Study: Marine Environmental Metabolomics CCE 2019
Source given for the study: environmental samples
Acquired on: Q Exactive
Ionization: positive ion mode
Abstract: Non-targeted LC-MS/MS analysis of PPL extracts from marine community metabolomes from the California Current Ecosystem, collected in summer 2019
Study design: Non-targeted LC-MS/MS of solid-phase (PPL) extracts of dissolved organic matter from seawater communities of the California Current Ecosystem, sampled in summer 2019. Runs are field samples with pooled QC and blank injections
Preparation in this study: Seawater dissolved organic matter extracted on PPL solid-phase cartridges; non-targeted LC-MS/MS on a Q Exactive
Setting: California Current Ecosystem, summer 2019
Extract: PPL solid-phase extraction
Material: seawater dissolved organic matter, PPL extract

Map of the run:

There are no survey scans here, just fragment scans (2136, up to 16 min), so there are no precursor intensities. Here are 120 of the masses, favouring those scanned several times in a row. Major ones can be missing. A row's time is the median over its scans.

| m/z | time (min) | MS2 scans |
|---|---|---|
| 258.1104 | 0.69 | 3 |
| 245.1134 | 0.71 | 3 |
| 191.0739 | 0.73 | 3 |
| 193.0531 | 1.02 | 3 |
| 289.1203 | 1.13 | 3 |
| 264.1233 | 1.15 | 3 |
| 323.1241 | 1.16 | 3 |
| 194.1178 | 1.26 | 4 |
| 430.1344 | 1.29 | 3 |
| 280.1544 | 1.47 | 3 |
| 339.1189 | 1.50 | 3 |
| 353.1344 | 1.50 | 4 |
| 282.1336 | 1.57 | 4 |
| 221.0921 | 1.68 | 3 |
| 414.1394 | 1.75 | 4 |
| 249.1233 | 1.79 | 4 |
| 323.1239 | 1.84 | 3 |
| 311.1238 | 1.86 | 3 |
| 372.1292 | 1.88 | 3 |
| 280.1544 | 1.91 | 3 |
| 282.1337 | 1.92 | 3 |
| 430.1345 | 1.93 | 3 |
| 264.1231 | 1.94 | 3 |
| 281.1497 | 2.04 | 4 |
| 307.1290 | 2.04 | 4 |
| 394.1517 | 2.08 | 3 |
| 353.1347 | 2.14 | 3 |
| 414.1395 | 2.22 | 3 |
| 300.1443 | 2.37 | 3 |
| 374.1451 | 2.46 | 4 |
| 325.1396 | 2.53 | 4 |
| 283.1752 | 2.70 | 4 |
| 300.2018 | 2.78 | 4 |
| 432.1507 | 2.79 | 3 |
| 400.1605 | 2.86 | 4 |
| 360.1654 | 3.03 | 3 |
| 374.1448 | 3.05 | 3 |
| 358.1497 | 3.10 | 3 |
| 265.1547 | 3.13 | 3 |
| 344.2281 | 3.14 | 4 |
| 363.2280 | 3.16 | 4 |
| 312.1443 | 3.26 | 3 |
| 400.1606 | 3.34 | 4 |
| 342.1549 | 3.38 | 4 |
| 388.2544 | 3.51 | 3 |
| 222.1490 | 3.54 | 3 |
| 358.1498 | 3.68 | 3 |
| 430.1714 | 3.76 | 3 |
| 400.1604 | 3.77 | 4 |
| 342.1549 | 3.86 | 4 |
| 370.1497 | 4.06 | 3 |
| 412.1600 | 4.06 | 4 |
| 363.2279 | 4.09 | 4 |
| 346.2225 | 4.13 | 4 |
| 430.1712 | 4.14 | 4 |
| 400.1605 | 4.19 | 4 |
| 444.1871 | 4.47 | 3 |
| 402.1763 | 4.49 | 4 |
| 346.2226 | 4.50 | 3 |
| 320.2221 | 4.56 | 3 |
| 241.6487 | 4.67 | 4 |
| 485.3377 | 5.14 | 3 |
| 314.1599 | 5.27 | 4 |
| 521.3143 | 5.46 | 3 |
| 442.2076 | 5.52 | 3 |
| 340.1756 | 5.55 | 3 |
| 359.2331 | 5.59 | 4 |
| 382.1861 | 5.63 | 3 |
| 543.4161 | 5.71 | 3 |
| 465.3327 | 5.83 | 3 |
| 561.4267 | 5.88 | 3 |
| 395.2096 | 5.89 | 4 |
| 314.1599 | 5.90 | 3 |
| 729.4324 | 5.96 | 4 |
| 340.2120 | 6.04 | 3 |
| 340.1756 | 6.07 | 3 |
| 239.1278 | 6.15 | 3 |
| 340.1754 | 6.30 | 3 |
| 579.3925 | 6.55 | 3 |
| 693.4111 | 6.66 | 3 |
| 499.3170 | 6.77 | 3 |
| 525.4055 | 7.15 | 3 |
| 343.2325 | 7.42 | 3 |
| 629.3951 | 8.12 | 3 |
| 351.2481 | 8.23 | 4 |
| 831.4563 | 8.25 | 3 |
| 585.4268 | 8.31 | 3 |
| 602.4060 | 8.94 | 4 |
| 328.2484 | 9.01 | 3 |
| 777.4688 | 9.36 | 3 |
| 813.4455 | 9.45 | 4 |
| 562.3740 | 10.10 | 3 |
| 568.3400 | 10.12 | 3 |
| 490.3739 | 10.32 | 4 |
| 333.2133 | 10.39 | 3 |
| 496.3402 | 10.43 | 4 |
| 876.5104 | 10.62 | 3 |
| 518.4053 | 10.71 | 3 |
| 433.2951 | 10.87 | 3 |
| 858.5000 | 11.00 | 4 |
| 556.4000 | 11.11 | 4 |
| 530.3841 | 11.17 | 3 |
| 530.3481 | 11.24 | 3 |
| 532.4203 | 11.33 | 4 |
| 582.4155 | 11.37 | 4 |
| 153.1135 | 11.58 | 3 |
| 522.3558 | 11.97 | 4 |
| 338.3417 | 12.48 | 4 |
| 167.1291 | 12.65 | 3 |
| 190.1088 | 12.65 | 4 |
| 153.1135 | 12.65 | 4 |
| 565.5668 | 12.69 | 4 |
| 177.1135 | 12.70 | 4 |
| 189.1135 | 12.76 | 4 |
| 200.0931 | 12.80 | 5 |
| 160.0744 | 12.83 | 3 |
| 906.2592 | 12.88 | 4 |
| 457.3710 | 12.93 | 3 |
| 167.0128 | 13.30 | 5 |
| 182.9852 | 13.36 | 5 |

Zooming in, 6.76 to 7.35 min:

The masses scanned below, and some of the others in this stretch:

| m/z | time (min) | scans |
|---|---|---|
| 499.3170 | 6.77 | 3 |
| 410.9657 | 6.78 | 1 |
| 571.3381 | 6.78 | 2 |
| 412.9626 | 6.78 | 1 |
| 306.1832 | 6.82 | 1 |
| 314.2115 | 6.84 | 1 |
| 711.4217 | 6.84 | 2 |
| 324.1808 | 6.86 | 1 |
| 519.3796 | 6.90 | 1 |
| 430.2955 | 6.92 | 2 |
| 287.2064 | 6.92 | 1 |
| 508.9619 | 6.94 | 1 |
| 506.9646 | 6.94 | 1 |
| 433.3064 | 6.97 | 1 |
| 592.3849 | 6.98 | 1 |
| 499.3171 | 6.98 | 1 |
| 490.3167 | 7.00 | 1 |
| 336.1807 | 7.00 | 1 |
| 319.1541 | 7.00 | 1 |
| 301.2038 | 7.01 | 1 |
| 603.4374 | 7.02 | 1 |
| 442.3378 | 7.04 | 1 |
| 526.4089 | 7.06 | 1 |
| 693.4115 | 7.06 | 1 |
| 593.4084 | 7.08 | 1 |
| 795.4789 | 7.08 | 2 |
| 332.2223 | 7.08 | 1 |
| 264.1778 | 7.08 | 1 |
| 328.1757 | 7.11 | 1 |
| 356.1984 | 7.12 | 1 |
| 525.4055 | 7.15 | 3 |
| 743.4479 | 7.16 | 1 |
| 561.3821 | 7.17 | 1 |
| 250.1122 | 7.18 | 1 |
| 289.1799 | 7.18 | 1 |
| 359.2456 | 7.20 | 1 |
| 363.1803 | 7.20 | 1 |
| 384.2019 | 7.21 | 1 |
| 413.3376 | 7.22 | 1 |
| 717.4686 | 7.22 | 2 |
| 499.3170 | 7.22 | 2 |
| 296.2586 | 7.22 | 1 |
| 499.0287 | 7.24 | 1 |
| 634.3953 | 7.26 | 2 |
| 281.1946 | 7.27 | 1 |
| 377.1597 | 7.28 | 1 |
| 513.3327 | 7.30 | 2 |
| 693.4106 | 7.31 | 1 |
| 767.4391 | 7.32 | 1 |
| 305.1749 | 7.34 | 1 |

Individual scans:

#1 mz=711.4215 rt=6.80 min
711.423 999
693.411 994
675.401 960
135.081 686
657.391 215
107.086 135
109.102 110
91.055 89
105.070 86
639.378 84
Ion formula probably C40H59N2O9+.
Assigned peaks: m/z 711.423 C40H59N2O9+ (precursor); m/z 693.411 C40H57N2O8+; m/z 675.401 C40H55N2O7+; m/z 657.391 C40H53N2O6+; m/z 135.081 C9H11O+; m/z 109.102 C8H13+; m/z 107.086 C8H11+; m/z 105.070 C8H9+; m/z 91.055 C7H7+

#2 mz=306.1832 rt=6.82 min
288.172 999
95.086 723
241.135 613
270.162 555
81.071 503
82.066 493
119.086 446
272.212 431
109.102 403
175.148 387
Mass differences fit 2 H2O to 270.162. By mass alone: 119.086 C9H11+, 109.102 C8H13+, 95.086 C7H11+, 82.066 C5H8N+, 81.071 C6H9+. No confident formula. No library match.

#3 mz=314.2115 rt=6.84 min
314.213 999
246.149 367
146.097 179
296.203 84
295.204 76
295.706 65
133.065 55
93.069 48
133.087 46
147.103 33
Ion formula probably C20H28NO2+. This scan alone may not settle the call.
Assigned peaks: m/z 314.213 C20H28NO2+ (precursor); m/z 296.203 C20H26NO+; m/z 246.149 C15H20NO2+; m/z 146.097 C10H12N+; m/z 133.065 C9H9O+

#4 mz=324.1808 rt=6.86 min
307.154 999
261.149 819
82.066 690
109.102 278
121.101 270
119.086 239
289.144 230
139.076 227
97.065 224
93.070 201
Composition C17H26NO5+; not identified further.
Assigned peaks: m/z 307.154 C17H23O5+; m/z 289.144 C17H21O4+; m/z 261.149 C16H21O3+; m/z 139.076 C8H11O2+; m/z 121.101 C9H13+; m/z 119.086 C9H11+; m/z 109.102 C8H13+; m/z 97.065 C6H9O+; m/z 93.070 C7H9+

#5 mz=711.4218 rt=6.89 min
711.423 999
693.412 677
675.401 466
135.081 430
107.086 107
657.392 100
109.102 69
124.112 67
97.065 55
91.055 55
Ion formula probably C40H59N2O9+.
Assigned peaks: m/z 711.423 C40H59N2O9+ (precursor); m/z 693.412 C40H57N2O8+; m/z 675.401 C40H55N2O7+; m/z 657.392 C40H53N2O6+; m/z 135.081 C9H11O+; m/z 124.112 C8H14N+; m/z 109.102 C8H13+; m/z 107.086 C8H11+; m/z 97.065 C6H9O+; m/z 91.055 C7H7+

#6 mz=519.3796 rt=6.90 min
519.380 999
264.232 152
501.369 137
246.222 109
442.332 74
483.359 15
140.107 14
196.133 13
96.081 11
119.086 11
Composition C30H51N2O5+; not identified further.
Assigned peaks: m/z 519.380 C30H51N2O5+ (precursor); m/z 501.369 C30H49N2O4+; m/z 483.359 C30H47N2O3+; m/z 442.332 C28H44NO3+; m/z 264.232 C17H30NO+; m/z 246.222 C17H28N+; m/z 196.133 C11H18NO2+; m/z 140.107 C8H14NO+; m/z 119.086 C9H11+; m/z 96.081 C6H10N+

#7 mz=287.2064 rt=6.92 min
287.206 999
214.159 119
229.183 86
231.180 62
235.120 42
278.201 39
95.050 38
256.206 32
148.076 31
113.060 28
No confident formula. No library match.

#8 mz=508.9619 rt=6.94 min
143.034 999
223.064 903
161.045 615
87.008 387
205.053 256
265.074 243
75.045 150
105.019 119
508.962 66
By mass alone: 105.019 C3H5O4+, 87.008 C3H3O3+, 75.045 C3H7O2+. No confident formula. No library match.

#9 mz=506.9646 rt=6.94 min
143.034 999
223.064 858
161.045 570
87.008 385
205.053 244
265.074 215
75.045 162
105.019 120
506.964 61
By mass alone: 105.019 C3H5O4+, 87.008 C3H3O3+, 75.045 C3H7O2+. No confident formula. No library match.

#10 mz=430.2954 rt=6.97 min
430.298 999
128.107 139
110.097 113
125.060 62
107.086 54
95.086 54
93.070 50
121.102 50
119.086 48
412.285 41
Composition C26H40NO4+; not identified further.
Assigned peaks: m/z 430.298 C26H40NO4+ (precursor); m/z 412.285 C26H38NO3+; m/z 128.107 C7H14NO+; m/z 125.060 C7H9O2+; m/z 121.102 C9H13+; m/z 119.086 C9H11+; m/z 110.097 C7H12N+; m/z 107.086 C8H11+; m/z 95.086 C7H11+; m/z 93.070 C7H9+

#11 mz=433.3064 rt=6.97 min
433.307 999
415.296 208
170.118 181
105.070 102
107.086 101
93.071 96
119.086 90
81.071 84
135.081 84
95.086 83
C25H41N2O4+; most likely C25H40N2O4 as [M+H]+. No structure assigned.
Assigned peaks: m/z 433.307 C25H41N2O4+ (precursor); m/z 170.118 C9H16NO2+; m/z 135.081 C9H11O+; m/z 119.086 C9H11+; m/z 107.086 C8H11+; m/z 105.070 C8H9+; m/z 95.086 C7H11+; m/z 93.071 C7H9+; m/z 81.071 C6H9+

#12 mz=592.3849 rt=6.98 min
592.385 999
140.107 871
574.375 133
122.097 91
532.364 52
Composition C33H54NO8+; not identified further.
Assigned peaks: m/z 592.385 C33H54NO8+ (precursor); m/z 574.375 C33H52NO7+; m/z 532.364 C31H50NO6+; m/z 140.107 C8H14NO+; m/z 122.097 C8H12N+

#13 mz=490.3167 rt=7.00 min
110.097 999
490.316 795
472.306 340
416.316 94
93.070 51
Composition C28H44NO6+; not identified further.
Structure candidates for C28H43NO6 [M+H]+, most likely first: Borrelidin, CC1CC(C)CC(C)C(O)C(C#N)=CC=CCC(C2CCCC2C(=O)O)OC(=O)CC(O)C(C)C1: 0.14; other: 0.86
Assigned peaks: m/z 490.316 C28H44NO6+ (precursor); m/z 110.097 C7H12N+; m/z 93.070 C7H9+

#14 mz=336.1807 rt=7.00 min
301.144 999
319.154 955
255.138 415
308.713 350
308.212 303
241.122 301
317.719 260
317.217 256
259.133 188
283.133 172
C18H26NO5+; most likely C18H22O5 as [M+NH4]+. No structure assigned.
Assigned peaks: m/z 319.154 C18H23O5+; m/z 301.144 C18H21O4+; m/z 283.133 C18H19O3+; m/z 259.133 C16H19O3+; m/z 255.138 C17H19O2+; m/z 241.122 C16H17O2+

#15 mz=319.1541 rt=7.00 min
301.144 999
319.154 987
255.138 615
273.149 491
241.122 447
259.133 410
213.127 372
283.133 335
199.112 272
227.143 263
Comes out with scan 14, and together they fit one molecule, C18H22O5, as [M+NH4]+ there and [M+H]+ here. The ion is then C18H23O5+.
Assigned peaks: m/z 319.154 C18H23O5+ (precursor); m/z 301.144 C18H21O4+; m/z 283.133 C18H19O3+; m/z 273.149 C17H21O3+; m/z 259.133 C16H19O3+; m/z 255.138 C17H19O2+; m/z 213.127 C15H17O+; m/z 199.112 C14H15O+

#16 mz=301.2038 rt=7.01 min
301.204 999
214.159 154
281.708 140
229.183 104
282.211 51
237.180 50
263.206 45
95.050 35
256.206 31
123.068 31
By mass alone: 95.050 C6H7O+. No confident formula. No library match.

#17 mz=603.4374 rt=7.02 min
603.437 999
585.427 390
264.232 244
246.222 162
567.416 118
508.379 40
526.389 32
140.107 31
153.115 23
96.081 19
Composition C35H59N2O6+; not identified further.
Assigned peaks: m/z 603.437 C35H59N2O6+ (precursor); m/z 585.427 C35H57N2O5+; m/z 567.416 C35H55N2O4+; m/z 508.379 C33H50NO3+; m/z 264.232 C17H30NO+; m/z 246.222 C17H28N+; m/z 140.107 C8H14NO+; m/z 96.081 C6H10N+

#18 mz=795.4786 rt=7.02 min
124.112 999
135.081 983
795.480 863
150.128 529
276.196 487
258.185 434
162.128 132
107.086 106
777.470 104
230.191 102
Mass differences fit H2O to 777.470. By mass alone: 162.128 C11H16N+, 150.128 C10H16N+, 135.081 C9H11O+, 124.112 C8H14N+, 107.086 C8H11+. No confident formula. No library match.

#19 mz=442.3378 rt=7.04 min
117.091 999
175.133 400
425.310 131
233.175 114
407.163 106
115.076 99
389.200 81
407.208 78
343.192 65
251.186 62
Tentatively PPG (7), CC(O)COC(C)COC(C)COC(C)COC(C)COC(C)COC(C)CO (C21H44O8, [M+NH4]+).
Structure candidates for C21H44O8 [M+NH4]+, most likely first: PPG (7), CC(O)COC(C)COC(C)COC(C)COC(C)COC(C)COC(C)CO: 0.70; CC(O)COCC(C)OCC(C)OCC(C)OCC(C)OCC(C)OCC(C)O: 0.04; other: 0.26
Assigned peaks: m/z 251.186 C12H27O5+; m/z 233.175 C12H25O4+; m/z 175.133 C9H19O3+; m/z 117.091 C6H13O2+; m/z 115.076 C6H11O2+

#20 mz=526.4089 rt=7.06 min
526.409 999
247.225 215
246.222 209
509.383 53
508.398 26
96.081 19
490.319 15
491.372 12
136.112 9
Ion formula probably C33H53N2O3+. The selected precursor is its M+1 isotope peak.

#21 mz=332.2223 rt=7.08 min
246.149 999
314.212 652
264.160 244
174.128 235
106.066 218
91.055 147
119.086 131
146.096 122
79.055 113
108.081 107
Composition C20H30NO3+; not identified further.
Assigned peaks: m/z 314.212 C20H28NO2+; m/z 264.160 C15H22NO3+; m/z 246.149 C15H20NO2+; m/z 174.128 C12H16N+; m/z 146.096 C10H12N+; m/z 119.086 C9H11+; m/z 108.081 C7H10N+; m/z 106.066 C7H8N+; m/z 91.055 C7H7+; m/z 79.055 C6H7+

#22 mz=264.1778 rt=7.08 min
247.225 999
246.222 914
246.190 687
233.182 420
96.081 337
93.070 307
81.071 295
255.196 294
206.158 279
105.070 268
By mass alone: 105.070 C8H9+, 96.081 C6H10N+, 93.070 C7H9+, 81.071 C6H9+. No confident formula. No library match.

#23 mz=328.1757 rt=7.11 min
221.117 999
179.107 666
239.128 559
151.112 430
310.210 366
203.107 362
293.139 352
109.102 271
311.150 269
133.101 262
Composition C16H26NO6+; not identified further.
Assigned peaks: m/z 311.150 C16H23O6+; m/z 293.139 C16H21O5+; m/z 239.128 C13H19O4+; m/z 221.117 C13H17O3+; m/z 203.107 C13H15O2+; m/z 179.107 C11H15O2+; m/z 151.112 C10H15O+; m/z 109.102 C8H13+

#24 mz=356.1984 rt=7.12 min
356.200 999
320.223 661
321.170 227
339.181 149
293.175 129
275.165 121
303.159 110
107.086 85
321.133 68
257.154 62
Mass differences fit HCl to 320.223. By mass alone: 107.086 C8H11+. No confident formula. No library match.

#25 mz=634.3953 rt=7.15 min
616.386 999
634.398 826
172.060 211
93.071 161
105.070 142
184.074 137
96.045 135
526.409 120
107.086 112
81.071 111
Composition C35H56NO9+; not identified further.
Assigned peaks: m/z 634.398 C35H56NO9+ (precursor); m/z 616.386 C35H54NO8+; m/z 172.060 C7H10NO4+; m/z 107.086 C8H11+; m/z 105.070 C8H9+; m/z 96.045 C5H6NO+; m/z 93.071 C7H9+; m/z 81.071 C6H9+

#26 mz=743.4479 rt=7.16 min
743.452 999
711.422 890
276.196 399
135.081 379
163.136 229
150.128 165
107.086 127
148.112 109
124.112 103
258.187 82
Mass differences fit CH4O to 711.422. By mass alone: 150.128 C10H16N+, 148.112 C10H14N+, 135.081 C9H11O+, 124.112 C8H14N+, 107.086 C8H11+. Formula candidates: C41H63N2O10+, score 0.23. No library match.

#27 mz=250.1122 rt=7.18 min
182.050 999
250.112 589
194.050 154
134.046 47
Tentatively N-(3-methylbut-2-enyl)-2-methylsulfanyl-7H-purin-6-amine, CSc1nc(NCC=C(C)C)c2[nH]cnc2n1 (C11H15N5S, [M+H]+).
Structure candidates for C11H15N5S [M+H]+, most likely first: N-(3-methylbut-2-enyl)-2-methylsulfanyl-7H-purin-6-amine, CSc1nc(NCC=C(C)C)c2[nH]cnc2n1: 0.60; other: 0.40
Assigned peaks: m/z 250.112 C11H16N5S+ (precursor); m/z 194.050 C7H8N5S+; m/z 182.050 C6H8N5S+; m/z 134.046 C5H4N5+

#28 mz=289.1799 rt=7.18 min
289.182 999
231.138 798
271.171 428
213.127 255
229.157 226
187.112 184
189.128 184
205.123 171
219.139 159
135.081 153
Composition C18H25O3+; not identified further.
Assigned peaks: m/z 289.182 C18H25O3+ (precursor); m/z 271.171 C18H23O2+; m/z 231.138 C15H19O2+; m/z 219.139 C14H19O2+; m/z 213.127 C15H17O+; m/z 205.123 C13H17O2+; m/z 189.128 C13H17O+; m/z 187.112 C13H15O+; m/z 135.081 C9H11O+

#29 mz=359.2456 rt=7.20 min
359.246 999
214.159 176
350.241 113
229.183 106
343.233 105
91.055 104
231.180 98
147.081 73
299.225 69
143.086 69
Mass differences fit C2H4O2 to 299.225. By mass alone: 147.081 C10H11O+, 143.086 C11H11+, 91.055 C7H7+. No confident formula. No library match.

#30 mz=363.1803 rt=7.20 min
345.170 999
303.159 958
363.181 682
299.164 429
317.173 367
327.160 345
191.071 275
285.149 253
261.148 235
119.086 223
C20H27O6+; most likely C20H26O6 as [M+H]+. No structure assigned.
Assigned peaks: m/z 363.181 C20H27O6+ (precursor); m/z 345.170 C20H25O5+; m/z 327.160 C20H23O4+; m/z 299.164 C19H23O3+; m/z 285.149 C18H21O3+; m/z 191.071 C11H11O3+; m/z 119.086 C9H11+

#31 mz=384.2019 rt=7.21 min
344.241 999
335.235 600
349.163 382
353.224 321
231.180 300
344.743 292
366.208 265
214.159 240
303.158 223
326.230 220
Composition C19H30NO7+; not identified further. This scan alone may not settle the call.

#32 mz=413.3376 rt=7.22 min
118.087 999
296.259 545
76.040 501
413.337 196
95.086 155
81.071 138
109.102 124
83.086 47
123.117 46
C23H45N2O4+; most likely C23H44N2O4 as [M+H]+. No structure assigned.
Assigned peaks: m/z 413.337 C23H45N2O4+ (precursor); m/z 296.259 C18H34NO2+; m/z 123.117 C9H15+; m/z 118.087 C5H12NO2+; m/z 109.102 C8H13+; m/z 95.086 C7H11+; m/z 83.086 C6H11+; m/z 81.071 C6H9+; m/z 76.040 C2H6NO2+

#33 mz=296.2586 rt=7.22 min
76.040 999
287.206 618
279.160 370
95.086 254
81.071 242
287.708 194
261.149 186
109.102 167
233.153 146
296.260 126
Composition C18H34NO2+; not identified further.
Assigned peaks: m/z 296.260 C18H34NO2+ (precursor); m/z 109.102 C8H13+; m/z 95.086 C7H11+; m/z 81.071 C6H9+; m/z 76.040 C2H6NO2+

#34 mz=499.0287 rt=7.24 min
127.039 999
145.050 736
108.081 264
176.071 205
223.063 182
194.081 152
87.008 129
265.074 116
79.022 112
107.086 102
By mass alone: 127.039 C6H7O3+, 108.081 C7H10N+, 107.086 C8H11+, 87.008 C3H3O3+. Formula candidates: C18H15N2O13S+, score 0.09. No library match.

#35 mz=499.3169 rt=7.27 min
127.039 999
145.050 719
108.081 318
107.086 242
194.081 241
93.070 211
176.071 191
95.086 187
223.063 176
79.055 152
Ion formula probably C29H43N2O5+. This scan alone may not settle the call.
Assigned peaks: m/z 223.063 C14H9NO2+•; m/z 194.081 C10H12NO3+; m/z 176.071 C10H10NO2+; m/z 145.050 C6H9O4+; m/z 127.039 C6H7O3+; m/z 108.081 C7H10N+; m/z 107.086 C8H11+; m/z 95.086 C7H11+; m/z 93.070 C7H9+; m/z 79.055 C6H7+

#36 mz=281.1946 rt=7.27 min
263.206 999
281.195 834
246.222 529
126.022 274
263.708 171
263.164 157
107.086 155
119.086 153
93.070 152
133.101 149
By mass alone: 119.086 C9H11+, 107.086 C8H11+, 93.070 C7H9+. No confident formula. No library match.

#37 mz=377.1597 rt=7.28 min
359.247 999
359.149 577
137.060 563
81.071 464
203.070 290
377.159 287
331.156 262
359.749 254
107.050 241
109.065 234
Composition C20H25O7+; not identified further.
Assigned peaks: m/z 377.159 C20H25O7+ (precursor); m/z 359.149 C20H23O6+; m/z 203.070 C12H11O3+; m/z 137.060 C8H9O2+; m/z 109.065 C7H9O+; m/z 107.050 C7H7O+; m/z 81.071 C6H9+

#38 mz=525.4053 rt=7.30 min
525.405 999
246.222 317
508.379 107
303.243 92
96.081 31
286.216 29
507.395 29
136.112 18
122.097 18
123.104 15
Composition C33H53N2O3+; not identified further.
Assigned peaks: m/z 525.405 C33H53N2O3+ (precursor); m/z 508.379 C33H50NO3+; m/z 246.222 C17H28N+; m/z 136.112 C9H14N+; m/z 122.097 C8H12N+; m/z 96.081 C6H10N+

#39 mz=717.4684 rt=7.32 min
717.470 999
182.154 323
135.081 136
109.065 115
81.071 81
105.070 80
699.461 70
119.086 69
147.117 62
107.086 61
Mass differences fit H2O to 699.461. Formula candidates: C40H65N2O9+, score 0.69. If right, neutral C40H64N2O9, [M+H]+. Under C40H65N2O9+: fragment formulas: 699.461 C40H63N2O8+, 182.154 C11H20NO+, 147.117 C11H15+, 135.081 C9H11O+, 119.086 C9H11+, 109.065 C7H9O+, 107.086 C8H11+, 105.070 C8H9+, 81.071 C6H9+. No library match.

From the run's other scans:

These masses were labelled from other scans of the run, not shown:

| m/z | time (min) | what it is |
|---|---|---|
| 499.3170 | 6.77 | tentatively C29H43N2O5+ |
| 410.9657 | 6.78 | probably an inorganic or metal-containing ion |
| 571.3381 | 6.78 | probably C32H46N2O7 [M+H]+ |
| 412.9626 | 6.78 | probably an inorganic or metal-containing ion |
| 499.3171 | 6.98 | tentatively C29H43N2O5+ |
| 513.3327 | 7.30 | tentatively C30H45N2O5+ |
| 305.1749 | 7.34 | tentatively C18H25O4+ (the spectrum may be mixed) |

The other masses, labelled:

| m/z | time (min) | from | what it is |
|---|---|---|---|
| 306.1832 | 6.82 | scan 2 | unknown |
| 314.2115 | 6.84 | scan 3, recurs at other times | tentatively C20H28NO2+ (perhaps background, or a peak's tail) |
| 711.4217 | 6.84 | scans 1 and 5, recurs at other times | tentatively C40H59N2O9+ (perhaps background, or a peak's tail) |
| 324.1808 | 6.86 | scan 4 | C17H26NO5+ |
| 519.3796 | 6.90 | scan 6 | C30H51N2O5+ |
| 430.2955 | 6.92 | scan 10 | C26H40NO4+ |
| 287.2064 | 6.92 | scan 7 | unknown |
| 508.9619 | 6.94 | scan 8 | unknown |
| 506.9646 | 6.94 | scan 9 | unknown |
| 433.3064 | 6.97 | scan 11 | probably C25H40N2O4 [M+H]+ |
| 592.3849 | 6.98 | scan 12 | C33H54NO8+ |
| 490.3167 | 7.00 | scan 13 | C28H44NO6+ |
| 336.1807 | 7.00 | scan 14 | probably C18H22O5 [M+NH4]+ |
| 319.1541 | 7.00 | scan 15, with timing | probably [M+H]+ of the molecule that gives 336.1807 (C18H22O5) |
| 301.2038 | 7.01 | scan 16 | unknown |
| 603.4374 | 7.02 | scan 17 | C35H59N2O6+ |
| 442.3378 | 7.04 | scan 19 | tentatively PPG (7), C21H44O8 [M+NH4]+, usually a lab contaminant |
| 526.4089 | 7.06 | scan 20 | perhaps an isotope peak of C33H53N2O3+ |
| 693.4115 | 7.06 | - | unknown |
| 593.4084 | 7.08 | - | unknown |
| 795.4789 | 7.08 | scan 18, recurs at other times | unknown (perhaps background, or a peak's tail) |
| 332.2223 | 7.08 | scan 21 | C20H30NO3+ |
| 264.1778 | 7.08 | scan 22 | unknown |
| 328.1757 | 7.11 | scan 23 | C16H26NO6+ |
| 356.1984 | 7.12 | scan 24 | unknown |
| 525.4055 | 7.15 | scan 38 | C33H53N2O3+ |
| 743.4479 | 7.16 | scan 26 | unknown |
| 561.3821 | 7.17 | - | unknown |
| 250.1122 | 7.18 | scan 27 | tentatively N-(3-methylbut-2-enyl)-2-methylsulfanyl-7H-purin-6-amine, C11H15N5S [M+H]+ |
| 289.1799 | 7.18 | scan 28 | C18H25O3+ |
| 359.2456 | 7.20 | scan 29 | unknown |
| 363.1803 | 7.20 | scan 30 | probably C20H26O6 [M+H]+ |
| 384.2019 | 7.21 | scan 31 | probably C19H30NO7+ |
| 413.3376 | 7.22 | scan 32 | probably C23H44N2O4 [M+H]+ |
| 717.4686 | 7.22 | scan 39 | unknown |
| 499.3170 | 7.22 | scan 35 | tentatively C29H43N2O5+ |
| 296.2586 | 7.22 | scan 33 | C18H34NO2+ |
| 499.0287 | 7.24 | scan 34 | unknown |
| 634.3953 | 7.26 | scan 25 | C35H56NO9+ |
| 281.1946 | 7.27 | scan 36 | unknown |
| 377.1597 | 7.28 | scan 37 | C20H25O7+ |
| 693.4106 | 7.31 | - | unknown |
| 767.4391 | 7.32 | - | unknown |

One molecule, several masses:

- At 7.00 min, 2 masses probably come from one molecule, C18H22O5: 336.1807 [M+NH4]+ and 319.1541 [M+H]+.